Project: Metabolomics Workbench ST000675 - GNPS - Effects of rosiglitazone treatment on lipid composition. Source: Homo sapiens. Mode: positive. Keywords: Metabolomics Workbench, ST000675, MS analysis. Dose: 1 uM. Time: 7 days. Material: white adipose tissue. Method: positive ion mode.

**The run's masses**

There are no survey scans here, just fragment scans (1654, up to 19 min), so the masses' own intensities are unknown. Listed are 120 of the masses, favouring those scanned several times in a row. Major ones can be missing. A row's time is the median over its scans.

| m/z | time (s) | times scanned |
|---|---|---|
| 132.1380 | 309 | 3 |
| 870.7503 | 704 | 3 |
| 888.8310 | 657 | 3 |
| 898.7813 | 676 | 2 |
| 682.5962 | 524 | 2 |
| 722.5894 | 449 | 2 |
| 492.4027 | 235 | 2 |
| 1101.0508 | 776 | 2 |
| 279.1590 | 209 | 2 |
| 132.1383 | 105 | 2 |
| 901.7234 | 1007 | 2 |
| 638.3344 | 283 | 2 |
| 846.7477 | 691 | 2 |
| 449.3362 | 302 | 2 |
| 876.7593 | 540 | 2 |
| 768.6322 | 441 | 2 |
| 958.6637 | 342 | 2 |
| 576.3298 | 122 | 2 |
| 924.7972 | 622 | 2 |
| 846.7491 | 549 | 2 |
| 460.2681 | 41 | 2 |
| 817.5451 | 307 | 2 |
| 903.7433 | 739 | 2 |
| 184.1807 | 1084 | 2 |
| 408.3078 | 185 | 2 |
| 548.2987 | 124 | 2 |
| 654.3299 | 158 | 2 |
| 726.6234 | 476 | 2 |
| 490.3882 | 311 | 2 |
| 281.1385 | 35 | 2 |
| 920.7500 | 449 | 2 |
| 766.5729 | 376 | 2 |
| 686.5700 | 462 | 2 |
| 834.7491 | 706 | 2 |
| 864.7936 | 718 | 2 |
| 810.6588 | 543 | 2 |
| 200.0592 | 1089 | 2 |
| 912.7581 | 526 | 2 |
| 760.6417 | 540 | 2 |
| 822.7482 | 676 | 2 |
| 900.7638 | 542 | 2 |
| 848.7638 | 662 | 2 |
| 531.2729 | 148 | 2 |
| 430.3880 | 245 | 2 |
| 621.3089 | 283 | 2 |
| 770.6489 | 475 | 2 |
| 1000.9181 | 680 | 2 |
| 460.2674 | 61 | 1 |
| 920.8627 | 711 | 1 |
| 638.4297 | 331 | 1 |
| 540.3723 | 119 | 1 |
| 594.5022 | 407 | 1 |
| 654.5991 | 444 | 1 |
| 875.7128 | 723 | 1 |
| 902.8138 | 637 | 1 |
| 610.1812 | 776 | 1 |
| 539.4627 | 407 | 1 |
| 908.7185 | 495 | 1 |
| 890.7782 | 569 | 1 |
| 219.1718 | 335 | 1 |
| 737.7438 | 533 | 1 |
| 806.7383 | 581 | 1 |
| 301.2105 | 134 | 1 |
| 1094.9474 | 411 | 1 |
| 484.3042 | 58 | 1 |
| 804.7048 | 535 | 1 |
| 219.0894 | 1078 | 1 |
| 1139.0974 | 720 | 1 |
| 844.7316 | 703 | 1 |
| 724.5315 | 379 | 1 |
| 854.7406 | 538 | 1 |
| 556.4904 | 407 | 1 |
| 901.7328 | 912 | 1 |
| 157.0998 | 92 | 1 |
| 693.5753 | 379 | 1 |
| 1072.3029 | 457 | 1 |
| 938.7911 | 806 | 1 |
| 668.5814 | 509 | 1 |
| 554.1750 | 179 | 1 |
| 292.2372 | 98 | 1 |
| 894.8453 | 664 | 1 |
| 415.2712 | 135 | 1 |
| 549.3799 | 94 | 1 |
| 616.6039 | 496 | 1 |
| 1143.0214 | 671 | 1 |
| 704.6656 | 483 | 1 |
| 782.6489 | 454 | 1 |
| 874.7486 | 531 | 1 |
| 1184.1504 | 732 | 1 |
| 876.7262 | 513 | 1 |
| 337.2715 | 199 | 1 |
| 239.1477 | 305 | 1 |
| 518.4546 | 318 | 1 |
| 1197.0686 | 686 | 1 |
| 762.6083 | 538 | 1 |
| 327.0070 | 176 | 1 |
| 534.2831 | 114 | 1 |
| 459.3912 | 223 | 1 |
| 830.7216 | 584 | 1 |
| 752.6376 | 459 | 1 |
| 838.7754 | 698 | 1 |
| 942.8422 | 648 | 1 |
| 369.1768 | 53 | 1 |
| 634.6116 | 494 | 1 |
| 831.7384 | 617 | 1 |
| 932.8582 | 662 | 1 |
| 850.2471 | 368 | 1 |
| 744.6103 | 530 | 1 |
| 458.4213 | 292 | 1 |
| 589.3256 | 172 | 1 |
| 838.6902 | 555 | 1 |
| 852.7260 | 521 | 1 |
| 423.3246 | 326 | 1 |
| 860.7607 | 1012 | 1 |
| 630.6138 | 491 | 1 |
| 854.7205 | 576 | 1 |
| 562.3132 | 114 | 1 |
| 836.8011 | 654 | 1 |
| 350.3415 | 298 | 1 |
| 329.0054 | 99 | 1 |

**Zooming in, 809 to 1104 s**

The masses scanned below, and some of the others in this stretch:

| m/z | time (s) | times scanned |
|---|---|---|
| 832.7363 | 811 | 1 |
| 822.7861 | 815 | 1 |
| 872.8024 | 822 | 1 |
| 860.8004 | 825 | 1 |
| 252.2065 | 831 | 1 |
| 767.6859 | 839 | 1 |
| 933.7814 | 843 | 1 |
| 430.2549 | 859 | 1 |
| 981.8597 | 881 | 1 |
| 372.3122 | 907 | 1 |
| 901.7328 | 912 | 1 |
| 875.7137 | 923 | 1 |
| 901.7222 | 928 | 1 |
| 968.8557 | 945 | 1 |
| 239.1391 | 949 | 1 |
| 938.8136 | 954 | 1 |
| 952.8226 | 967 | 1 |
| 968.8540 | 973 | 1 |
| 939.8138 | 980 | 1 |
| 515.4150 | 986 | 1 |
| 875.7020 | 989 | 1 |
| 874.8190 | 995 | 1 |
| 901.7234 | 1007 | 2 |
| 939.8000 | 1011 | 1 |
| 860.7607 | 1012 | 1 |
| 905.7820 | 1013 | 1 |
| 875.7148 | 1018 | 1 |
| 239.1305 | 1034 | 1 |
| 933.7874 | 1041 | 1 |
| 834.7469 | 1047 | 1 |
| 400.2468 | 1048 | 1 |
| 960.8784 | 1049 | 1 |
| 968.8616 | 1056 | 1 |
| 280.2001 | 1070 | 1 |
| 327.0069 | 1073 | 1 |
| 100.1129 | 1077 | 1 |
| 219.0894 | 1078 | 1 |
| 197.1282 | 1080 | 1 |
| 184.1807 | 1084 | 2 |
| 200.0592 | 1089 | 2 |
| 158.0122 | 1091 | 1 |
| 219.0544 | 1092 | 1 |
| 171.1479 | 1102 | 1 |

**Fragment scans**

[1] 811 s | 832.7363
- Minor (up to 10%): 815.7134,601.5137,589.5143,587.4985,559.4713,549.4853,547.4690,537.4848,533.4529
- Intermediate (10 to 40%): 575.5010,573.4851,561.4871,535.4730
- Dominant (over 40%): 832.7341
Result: Assigned ions: 575.5010 C37H67O4+, 561.4871 C36H65O4+, 535.4730 C34H63O4+. triacylglycerol; TG 49:3; C52H94O6; [M+NH4]+.

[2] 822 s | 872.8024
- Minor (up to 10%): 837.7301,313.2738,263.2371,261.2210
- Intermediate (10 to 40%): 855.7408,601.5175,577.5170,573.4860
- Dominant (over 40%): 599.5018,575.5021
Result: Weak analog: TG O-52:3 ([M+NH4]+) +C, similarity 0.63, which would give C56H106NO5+.

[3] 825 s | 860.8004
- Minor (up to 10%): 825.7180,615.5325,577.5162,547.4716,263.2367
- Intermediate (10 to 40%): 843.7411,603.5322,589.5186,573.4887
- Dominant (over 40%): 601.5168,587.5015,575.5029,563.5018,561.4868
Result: Fragment formulas: 589.5186 C38H69O4+, 575.5029 C37H67O4+, 563.5018 C36H67O4+, 561.4868 C36H65O4+. Best ion formula, uncertain: C55H106NO5+.

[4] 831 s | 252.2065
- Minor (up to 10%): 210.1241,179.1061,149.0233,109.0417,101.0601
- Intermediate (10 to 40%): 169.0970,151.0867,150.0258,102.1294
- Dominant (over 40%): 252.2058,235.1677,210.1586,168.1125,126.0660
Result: Small ions: 102.1294 C6H16N+.

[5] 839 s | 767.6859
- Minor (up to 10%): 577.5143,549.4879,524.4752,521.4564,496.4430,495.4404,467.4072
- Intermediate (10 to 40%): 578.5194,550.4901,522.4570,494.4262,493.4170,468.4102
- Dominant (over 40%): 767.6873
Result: Best ion formula, uncertain: C47H92NO6+. The selected precursor is its M+1 isotope peak. (p = 0.67)

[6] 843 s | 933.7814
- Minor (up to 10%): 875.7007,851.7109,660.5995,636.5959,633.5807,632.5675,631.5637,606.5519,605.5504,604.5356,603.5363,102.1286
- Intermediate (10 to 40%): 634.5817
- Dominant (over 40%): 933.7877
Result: Assigned ions: 851.7109 C55H95O6+, 633.5807 C41H77O4+, 603.5363 C39H71O4+. Best ion formula, uncertain: C61H105O6+.

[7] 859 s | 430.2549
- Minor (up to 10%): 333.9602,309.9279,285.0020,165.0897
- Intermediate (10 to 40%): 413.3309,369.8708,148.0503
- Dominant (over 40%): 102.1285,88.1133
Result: Small ions: 102.1285 C6H16N+, 88.1133 C5H14N+.

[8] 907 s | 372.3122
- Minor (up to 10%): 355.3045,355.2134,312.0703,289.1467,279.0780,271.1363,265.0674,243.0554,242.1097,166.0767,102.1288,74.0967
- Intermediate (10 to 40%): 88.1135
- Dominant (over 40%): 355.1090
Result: Small ions: 102.1288 C6H16N+, 88.1135 C5H14N+.

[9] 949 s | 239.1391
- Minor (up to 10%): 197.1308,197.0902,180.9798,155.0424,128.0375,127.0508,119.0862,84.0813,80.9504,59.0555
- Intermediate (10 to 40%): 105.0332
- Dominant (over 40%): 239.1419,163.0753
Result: Tentative formulas, best first: C12H19N2O3+ 0.13.

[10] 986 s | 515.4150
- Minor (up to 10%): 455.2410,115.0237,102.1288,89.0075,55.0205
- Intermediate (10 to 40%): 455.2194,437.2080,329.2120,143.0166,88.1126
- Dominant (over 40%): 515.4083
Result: Small ions: 102.1288 C6H16N+, 88.1126 C5H14N+.

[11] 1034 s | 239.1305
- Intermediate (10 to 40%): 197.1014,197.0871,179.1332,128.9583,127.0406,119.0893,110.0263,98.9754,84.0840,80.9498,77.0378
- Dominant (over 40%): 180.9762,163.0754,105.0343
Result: Unknown.

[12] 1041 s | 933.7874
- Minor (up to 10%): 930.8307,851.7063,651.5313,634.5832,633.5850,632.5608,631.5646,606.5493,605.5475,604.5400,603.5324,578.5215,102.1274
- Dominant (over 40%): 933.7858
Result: Assigned ions: 633.5850 C41H77O4+, 605.5475 C39H73O4+, 603.5324 C39H71O4+. Best ion formula, uncertain: C61H105O6+.

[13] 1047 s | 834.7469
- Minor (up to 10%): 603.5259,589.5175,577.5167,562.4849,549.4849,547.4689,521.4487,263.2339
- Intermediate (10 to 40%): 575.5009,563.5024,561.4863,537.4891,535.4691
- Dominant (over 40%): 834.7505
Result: Fragments: 575.5009 C37H67O4+, 563.5024 C36H67O4+, 561.4863 C36H65O4+, 535.4691 C34H63O4+. Lipid: TG 49:2 (C52H96O6, [M+NH4]+).

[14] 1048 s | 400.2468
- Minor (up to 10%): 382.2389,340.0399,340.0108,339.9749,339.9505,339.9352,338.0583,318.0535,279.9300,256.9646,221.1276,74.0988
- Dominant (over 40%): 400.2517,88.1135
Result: Small ions: 88.1135 C5H14N+. Tentative formulas, best first: C24H34NO4+ 0.26.

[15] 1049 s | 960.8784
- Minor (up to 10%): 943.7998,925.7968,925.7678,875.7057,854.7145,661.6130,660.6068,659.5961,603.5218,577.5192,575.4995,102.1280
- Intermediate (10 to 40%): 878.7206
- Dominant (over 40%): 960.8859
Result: Small ions: 102.1280 C6H16N+.

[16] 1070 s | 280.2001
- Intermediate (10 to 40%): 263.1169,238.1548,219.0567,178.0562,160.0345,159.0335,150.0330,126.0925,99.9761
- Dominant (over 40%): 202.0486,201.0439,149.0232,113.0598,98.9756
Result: Neutral losses: C3H6 to 238.1548. Small ions: 126.0925 C7H12NO+.

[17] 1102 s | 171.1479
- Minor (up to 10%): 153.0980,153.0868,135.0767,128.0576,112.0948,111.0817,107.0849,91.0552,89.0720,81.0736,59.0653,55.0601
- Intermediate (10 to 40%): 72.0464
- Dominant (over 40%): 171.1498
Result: Best ion formula, uncertain: C9H19N2O+. The call may need more than this one scan.

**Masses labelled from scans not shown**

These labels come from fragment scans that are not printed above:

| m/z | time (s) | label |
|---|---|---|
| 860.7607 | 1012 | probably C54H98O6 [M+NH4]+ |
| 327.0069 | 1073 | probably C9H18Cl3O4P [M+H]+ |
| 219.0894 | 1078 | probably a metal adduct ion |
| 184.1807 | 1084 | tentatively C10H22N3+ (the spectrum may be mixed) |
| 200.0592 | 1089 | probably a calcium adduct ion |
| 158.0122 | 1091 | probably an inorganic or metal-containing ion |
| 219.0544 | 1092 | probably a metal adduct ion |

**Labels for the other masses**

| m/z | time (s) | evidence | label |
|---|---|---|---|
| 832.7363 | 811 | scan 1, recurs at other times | TG 49:3, C52H94O6 [M+NH4]+ (perhaps background, or a peak's tail) |
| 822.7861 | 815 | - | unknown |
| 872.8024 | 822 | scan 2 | unknown |
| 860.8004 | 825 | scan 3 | tentatively C55H106NO5+ |
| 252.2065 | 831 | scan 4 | unknown |
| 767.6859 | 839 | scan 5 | perhaps an isotope peak of C47H92NO6+ |
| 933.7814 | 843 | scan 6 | tentatively C61H105O6+ |
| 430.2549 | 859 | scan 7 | unknown |
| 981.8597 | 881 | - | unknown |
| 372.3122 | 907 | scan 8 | unknown |
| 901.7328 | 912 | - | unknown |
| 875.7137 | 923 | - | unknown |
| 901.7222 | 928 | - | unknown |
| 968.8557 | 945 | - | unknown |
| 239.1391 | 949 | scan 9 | unknown |
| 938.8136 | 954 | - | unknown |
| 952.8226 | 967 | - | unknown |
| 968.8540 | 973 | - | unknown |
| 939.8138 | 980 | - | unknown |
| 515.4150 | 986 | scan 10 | unknown |
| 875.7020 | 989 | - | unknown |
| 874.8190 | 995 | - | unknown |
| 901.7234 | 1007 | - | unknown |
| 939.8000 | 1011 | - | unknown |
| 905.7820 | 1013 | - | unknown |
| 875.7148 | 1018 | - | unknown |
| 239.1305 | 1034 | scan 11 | unknown |
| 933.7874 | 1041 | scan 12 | tentatively C61H105O6+ |
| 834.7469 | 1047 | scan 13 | TG 49:2, C52H96O6 [M+NH4]+ |
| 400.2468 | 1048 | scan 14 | unknown |
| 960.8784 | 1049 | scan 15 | unknown |
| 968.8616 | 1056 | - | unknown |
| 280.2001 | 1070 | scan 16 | unknown |
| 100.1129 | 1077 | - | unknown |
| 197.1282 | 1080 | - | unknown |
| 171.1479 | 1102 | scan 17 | tentatively C9H19N2O+ |